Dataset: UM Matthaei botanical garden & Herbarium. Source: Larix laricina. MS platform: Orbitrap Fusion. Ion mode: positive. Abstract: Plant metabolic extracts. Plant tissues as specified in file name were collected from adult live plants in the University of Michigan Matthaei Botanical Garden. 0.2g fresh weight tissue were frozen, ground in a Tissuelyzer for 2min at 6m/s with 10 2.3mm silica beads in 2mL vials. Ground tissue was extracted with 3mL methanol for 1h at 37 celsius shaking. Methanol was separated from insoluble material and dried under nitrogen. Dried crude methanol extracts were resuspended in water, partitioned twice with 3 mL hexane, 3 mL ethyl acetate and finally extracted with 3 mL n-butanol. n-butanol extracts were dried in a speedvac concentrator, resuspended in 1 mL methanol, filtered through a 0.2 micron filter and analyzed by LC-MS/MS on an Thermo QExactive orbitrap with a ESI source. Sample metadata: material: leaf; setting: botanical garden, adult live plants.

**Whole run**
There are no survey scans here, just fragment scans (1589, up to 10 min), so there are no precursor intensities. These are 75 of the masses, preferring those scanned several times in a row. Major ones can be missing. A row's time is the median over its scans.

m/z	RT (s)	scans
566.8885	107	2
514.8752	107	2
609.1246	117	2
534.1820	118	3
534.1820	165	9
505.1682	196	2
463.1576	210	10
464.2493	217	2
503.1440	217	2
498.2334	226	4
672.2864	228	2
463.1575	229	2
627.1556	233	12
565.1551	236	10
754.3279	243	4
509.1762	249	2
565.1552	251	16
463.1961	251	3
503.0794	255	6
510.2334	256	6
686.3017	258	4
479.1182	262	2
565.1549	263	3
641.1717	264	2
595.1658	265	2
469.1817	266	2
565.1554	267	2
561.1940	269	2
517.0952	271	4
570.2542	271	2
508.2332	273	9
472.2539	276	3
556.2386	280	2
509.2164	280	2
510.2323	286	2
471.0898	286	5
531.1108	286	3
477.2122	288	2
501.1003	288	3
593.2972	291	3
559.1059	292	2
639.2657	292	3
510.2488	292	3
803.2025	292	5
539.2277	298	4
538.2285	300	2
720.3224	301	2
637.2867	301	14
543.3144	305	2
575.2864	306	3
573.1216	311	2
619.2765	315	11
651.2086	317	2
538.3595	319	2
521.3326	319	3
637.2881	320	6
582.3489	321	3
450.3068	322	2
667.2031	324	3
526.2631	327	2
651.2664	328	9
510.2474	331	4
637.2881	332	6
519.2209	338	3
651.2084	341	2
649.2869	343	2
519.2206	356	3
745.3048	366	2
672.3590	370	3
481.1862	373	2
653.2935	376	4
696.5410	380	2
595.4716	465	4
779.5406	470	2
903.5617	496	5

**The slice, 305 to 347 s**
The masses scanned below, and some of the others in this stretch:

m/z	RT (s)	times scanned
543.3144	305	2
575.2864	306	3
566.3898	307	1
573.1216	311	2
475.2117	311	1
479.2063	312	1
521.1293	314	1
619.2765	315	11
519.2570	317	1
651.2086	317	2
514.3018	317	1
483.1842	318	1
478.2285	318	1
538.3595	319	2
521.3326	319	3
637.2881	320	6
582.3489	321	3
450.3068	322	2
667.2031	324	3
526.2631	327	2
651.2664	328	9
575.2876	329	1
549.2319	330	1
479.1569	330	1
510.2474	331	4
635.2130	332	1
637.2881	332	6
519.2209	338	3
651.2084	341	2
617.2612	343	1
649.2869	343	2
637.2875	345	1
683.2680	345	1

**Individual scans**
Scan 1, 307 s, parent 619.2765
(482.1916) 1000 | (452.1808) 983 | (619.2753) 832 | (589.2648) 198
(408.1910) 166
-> Ion C33H39N4O8+, likely [M+H]+ of C33H38N4O8; structure open.
Fragment ions:
  m/z 408.1910 C23H26N3O4+
  m/z 452.1808 C24H26N3O6+ (loss of C9H13NO2)
  m/z 482.1916 C25H28N3O7+ (loss of C8H11NO)
  m/z 589.2648 C32H37N4O7+ (loss of CH2O)
  m/z 619.2753 C33H39N4O8+ precursor

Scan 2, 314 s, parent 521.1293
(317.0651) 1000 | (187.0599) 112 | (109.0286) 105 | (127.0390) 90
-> Ion C24H25O13+, likely [M+H]+ of C24H24O13; structure open. Likely class: Flavonoids.
Fragment ions:
  m/z 109.0286 C6H5O2+
  m/z 127.0390 C6H7O3+
  m/z 187.0599 C8H11O5+
  m/z 317.0651 C16H13O7+
Chance of each structure for C24H24O13 [M+H]+:
  isorhamnetin 3-(6''-acetylgalactoside), COc1cc(-c2oc3cc(O)cc(O)c3c(=O)c2OC2OC(COC(C)=O)C(O)C(O)C2O)ccc1O (15%)
  other (85%)

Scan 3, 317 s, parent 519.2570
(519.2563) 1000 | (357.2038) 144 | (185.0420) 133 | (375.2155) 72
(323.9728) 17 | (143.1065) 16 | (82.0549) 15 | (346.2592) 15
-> Ion C26H40NaO9+, likely [M+Na]+ of C26H40O9; structure open. Likely class: Prenol lipids.
Fragment ions:
  m/z 143.1065 C8H15O2+
  m/z 185.0420 C6H10NaO5+
  m/z 357.2038 C20H30NaO4+ (loss of C6H10O5)
  m/z 519.2563 C26H40NaO9+ precursor
Chance of each structure for C26H40O9 [M+Na]+:
  Paniculoside II, C=C1C2CC(O)C3C4(C)CCCC(C)(C(=O)OC5OC(CO)C(O)C(O)C5O)C4CCC3(C2)C1O (13%)
  CC1(C(=O)OC2OC(CO)C(O)C(O)C2O)CCCC2(C)C1CC=C1CC(O)(CO)C3CCC12C3 (8%)
  C=C1C2CCC3(O)C4(C)CCCC(C)(C(=O)OC5OC(CO)C(O)C(O)C5O)C4CCC3(C2)C1O (5%)
  other (74%)

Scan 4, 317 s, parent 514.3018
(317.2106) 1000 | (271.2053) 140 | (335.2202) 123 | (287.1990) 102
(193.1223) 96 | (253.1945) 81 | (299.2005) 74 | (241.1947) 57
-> Appears at about the same time as scan 3, and the two masses fit one molecule, C26H40O9, as [M+Na]+ there and [M+NH4]+ here. The ion is then C26H44NO9+.
Fragment ions:
  m/z 193.1223 C12H17O2+
  m/z 241.1947 C18H25+
  m/z 253.1945 C19H25+
  m/z 271.2053 C19H27O+
  m/z 317.2106 C20H29O3+ (loss of C6H15NO6)

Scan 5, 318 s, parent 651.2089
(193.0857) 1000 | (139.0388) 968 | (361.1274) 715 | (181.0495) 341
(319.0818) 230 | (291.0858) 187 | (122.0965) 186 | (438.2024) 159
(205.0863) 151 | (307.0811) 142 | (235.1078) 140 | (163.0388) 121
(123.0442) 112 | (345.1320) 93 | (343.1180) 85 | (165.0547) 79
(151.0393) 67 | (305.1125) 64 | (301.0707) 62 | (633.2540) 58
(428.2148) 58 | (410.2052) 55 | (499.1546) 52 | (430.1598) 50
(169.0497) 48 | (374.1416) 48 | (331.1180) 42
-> Ion C34H35O13+, likely [M+H]+ of C34H34O13; structure open. Likely class: Flavonoids.
Fragment ions:
  m/z 123.0442 C7H7O2+
  m/z 139.0388 C7H7O3+
  m/z 151.0393 C8H7O3+
  m/z 163.0388 C9H7O3+
  m/z 165.0547 C9H9O3+
  m/z 169.0497 C8H9O4+
  m/z 181.0495 C9H9O4+
  m/z 193.0857 C11H13O3+
  m/z 205.0863 C12H13O3+
  m/z 291.0858 C15H15O6+
  m/z 301.0707 C16H13O6+
  m/z 307.0811 C15H15O7+
  m/z 319.0818 C16H15O7+
  m/z 331.1180 C18H19O6+
  m/z 343.1180 C19H19O6+
  m/z 345.1320 C19H21O6+
  m/z 361.1274 C19H21O7+
  m/z 438.2024 C26H30O6+•
  m/z 499.1546 C33H23O5+

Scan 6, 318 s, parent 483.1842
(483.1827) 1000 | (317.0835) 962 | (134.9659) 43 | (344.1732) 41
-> Ion C21H32NaO11+, likely [M+Na]+ of C21H32O11; structure open. This scan alone may not settle the call.
Fragment ions:
  m/z 317.0835 C11H18NaO9+ (loss of C10H14O2)
  m/z 483.1827 C21H32NaO11+ precursor

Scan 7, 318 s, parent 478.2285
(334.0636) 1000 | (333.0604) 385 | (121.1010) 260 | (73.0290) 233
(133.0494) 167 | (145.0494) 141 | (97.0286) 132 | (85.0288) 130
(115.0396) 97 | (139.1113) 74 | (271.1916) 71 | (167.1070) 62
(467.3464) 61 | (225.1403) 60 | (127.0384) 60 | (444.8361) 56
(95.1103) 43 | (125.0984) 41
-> Appears at about the same time as scan 6, and together they fit one molecule, C21H32O11, as [M+Na]+ there and [M+NH4]+ here. That would make the ion C21H36NO11+.

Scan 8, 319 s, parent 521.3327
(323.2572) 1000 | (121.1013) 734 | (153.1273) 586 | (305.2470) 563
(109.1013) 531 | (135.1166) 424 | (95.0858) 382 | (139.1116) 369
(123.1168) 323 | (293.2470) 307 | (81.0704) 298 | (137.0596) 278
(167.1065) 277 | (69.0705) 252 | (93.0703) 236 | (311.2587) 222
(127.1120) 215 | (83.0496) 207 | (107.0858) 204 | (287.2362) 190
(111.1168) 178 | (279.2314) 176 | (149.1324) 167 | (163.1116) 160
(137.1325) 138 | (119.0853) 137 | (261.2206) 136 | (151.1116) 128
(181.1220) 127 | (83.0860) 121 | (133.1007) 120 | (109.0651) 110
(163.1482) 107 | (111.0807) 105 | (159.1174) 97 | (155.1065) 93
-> Formula candidates: C26H49O10+, score 0.83. Top candidate: [M+H]+ of C26H48O10. Under C26H49O10+: peaks explained: 323.2572 C20H35O3+, 311.2587 C19H35O3+, 293.2470 C19H33O2+, 279.2314 C18H31O2+, 261.2206 C18H29O+, 181.1220 C11H17O2+, 167.1065 C10H15O2+, 163.1482 C12H19+, 163.1116 C11H15O+, 159.1174 C12H15+, 155.1065 C9H15O2+, 153.1273 C10H17O+, 151.1116 C10H15O+, 149.1324 C11H17+, 139.1116 C9H15O+, 137.1325 C10H17+, 137.0596 C8H9O2+, 135.1166 C10H15+, 133.1007 C10H13+, 127.1120 C8H15O+, 123.1168 C9H15+, 121.1013 C9H13+, 119.0853 C9H11+, 111.1168 C8H15+, 111.0807 C7H11O+, 109.1013 C8H13+, 109.0651 C7H9O+, 107.0858 C8H11+, 95.0858 C7H11+, 93.0703 C7H9+, 83.0860 C6H11+, 83.0496 C5H7O+, 81.0704 C6H9+, 69.0705 C5H9+.

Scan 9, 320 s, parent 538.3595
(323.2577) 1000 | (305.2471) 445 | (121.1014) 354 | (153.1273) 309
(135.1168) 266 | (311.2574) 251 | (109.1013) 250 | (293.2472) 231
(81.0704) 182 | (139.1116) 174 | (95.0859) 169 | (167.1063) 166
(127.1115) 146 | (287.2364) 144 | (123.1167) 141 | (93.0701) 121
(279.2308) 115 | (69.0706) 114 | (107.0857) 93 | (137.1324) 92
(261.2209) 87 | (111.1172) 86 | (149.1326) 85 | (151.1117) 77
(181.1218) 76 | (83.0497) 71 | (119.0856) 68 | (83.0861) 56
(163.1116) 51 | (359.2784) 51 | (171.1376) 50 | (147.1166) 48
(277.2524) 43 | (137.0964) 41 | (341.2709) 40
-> Composition C26H52NO10+; not identified further. This scan alone may not settle the call.
Fragment ions:
  m/z 69.0706 C5H9+
  m/z 81.0704 C6H9+
  m/z 83.0497 C5H7O+
  m/z 83.0861 C6H11+
  m/z 93.0701 C7H9+
  m/z 95.0859 C7H11+
  m/z 107.0857 C8H11+
  m/z 109.1013 C8H13+
  m/z 111.1172 C8H15+
  m/z 119.0856 C9H11+
  m/z 121.1014 C9H13+
  m/z 123.1167 C9H15+
  m/z 127.1115 C8H15O+
  m/z 135.1168 C10H15+
  m/z 137.0964 C9H13O+
  m/z 137.1324 C10H17+
  m/z 139.1116 C9H15O+
  m/z 147.1166 C11H15+
  m/z 149.1326 C11H17+
  m/z 151.1117 C10H15O+
  m/z 153.1273 C10H17O+
  m/z 163.1116 C11H15O+
  m/z 167.1063 C10H15O2+
  m/z 171.1376 C10H19O2+
  m/z 181.1218 C11H17O2+
  m/z 261.2209 C18H29O+
  m/z 277.2524 C19H33O+
  m/z 279.2308 C18H31O2+
  m/z 287.2364 C20H31O+
  m/z 293.2472 C19H33O2+
  m/z 311.2574 C19H35O3+
  m/z 359.2784 C20H39O5+ (loss of C6H13NO5)

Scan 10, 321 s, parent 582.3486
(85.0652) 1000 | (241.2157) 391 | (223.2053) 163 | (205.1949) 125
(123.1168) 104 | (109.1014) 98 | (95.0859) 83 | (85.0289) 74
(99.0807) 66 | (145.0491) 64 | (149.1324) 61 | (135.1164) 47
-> Ion C27H52NO12+, likely [M+NH4]+ of C27H48O12; structure open. This scan alone may not settle the call.
Fragment ions:
  m/z 85.0289 C4H5O2+
  m/z 85.0652 C5H9O+
  m/z 95.0859 C7H11+
  m/z 99.0807 C6H11O+
  m/z 109.1014 C8H13+
  m/z 123.1168 C9H15+
  m/z 135.1164 C10H15+
  m/z 145.0491 C6H9O4+
  m/z 149.1324 C11H17+
  m/z 205.1949 C15H25+
  m/z 223.2053 C15H27O+
  m/z 241.2157 C15H29O2+

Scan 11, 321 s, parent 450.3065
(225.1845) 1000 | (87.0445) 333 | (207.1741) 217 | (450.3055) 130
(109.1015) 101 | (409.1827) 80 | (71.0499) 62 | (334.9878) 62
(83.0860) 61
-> Formula candidates: C22H44NO8+, score 0.76. Top candidate: [M+NH4]+ of C22H40O8. Under C22H44NO8+: assigned ions: 225.1845 C14H25O2+, 207.1741 C14H23O+, 109.1015 C8H13+, 87.0445 C4H7O2+, 83.0860 C6H11+, 71.0499 C4H7O+.

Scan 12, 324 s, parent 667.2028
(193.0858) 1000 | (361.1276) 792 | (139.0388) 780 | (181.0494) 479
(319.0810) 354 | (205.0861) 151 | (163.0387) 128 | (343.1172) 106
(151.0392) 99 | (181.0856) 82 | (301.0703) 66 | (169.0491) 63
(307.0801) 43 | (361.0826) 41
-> Ion C34H35O14+, likely [M+H]+ of C34H34O14; structure open. Likely class: Flavonoids.
Fragment ions:
  m/z 139.0388 C7H7O3+
  m/z 151.0392 C8H7O3+
  m/z 163.0387 C9H7O3+
  m/z 169.0491 C8H9O4+
  m/z 181.0494 C9H9O4+
  m/z 181.0856 C10H13O3+
  m/z 193.0858 C11H13O3+
  m/z 205.0861 C12H13O3+
  m/z 301.0703 C16H13O6+
  m/z 307.0801 C15H15O7+
  m/z 319.0810 C16H15O7+
  m/z 343.1172 C19H19O6+
  m/z 361.1276 C19H21O7+

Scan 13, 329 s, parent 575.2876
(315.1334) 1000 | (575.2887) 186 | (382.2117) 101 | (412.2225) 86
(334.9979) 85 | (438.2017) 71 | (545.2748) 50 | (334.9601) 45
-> Ion formula probably C32H39N4O6+. This scan alone may not settle the call.
Fragment ions:
  m/z 315.1334 C17H19N2O4+
  m/z 382.2117 C22H28N3O3+ (loss of C10H11NO3)
  m/z 412.2225 C23H30N3O4+ (loss of C9H9NO2)
  m/z 438.2017 C24H28N3O5+ (loss of C8H11NO)
  m/z 545.2748 C31H37N4O5+ (loss of CH2O)
  m/z 575.2887 C32H39N4O6+ precursor

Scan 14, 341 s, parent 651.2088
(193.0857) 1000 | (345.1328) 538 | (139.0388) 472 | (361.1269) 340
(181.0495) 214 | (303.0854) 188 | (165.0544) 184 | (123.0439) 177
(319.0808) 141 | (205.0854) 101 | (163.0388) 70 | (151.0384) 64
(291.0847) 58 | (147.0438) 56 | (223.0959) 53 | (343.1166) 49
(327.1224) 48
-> Ion C34H35O13+, likely [M+H]+ of C34H34O13; structure open. Likely class: Flavonoids.
Fragment ions:
  m/z 123.0439 C7H7O2+
  m/z 139.0388 C7H7O3+
  m/z 147.0438 C9H7O2+
  m/z 151.0384 C8H7O3+
  m/z 163.0388 C9H7O3+
  m/z 165.0544 C9H9O3+
  m/z 181.0495 C9H9O4+
  m/z 193.0857 C11H13O3+
  m/z 205.0854 C12H13O3+
  m/z 223.0959 C12H15O4+
  m/z 303.0854 C16H15O6+
  m/z 319.0808 C16H15O7+
  m/z 327.1224 C19H19O5+
  m/z 343.1166 C19H19O6+
  m/z 345.1328 C19H21O6+
  m/z 361.1269 C19H21O7+

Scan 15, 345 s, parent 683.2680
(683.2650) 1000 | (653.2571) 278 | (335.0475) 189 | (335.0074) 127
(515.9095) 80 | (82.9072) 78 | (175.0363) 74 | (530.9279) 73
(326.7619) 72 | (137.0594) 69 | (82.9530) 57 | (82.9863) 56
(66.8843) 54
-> Ion formula probably C34H44NaO13+.
Fragment ions:
  m/z 137.0594 C8H9O2+
  m/z 175.0363 C8H8NaO3+
  m/z 653.2571 C33H42NaO12+ (loss of CH2O)
  m/z 683.2650 C34H44NaO13+ precursor

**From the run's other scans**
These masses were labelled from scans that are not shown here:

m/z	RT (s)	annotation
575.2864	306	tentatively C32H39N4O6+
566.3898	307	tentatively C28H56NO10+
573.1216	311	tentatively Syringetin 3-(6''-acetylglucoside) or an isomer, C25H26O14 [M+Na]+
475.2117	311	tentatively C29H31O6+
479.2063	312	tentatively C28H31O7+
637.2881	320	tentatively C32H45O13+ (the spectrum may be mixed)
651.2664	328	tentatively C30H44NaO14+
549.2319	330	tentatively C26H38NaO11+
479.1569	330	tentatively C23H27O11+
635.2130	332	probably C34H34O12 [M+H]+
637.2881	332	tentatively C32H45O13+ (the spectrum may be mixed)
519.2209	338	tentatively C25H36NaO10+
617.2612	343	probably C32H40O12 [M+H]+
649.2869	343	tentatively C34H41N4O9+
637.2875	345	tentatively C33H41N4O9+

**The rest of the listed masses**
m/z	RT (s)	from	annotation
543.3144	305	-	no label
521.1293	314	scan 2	probably C24H24O13 [M+H]+
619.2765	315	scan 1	probably C33H38N4O8 [M+H]+
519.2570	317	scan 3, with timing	probably [M+Na]+ of the molecule that gives 514.3018 (C26H40O9)
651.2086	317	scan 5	probably C34H34O13 [M+H]+
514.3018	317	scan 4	probably C26H40O9 [M+NH4]+
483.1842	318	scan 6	probably C21H32O11 [M+Na]+
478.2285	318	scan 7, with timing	probably [M+NH4]+ of the molecule that gives 483.1842 (C21H32O11)
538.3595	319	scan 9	probably C26H52NO10+
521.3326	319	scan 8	no label
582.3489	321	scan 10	probably C27H48O12 [M+NH4]+
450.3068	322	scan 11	no label
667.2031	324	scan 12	probably C34H34O14 [M+H]+
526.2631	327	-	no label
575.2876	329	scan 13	tentatively C32H39N4O6+
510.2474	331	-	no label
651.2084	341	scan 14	probably C34H34O13 [M+H]+
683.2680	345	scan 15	tentatively C34H44NaO13+

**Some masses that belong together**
- At 317 s, 2 masses probably come from one molecule, C26H40O9: 514.3018 [M+NH4]+ and 519.2570 [M+Na]+.
- At 318 s, 2 masses probably come from one molecule, C21H32O11: 483.1842 [M+Na]+ and 478.2285 [M+NH4]+.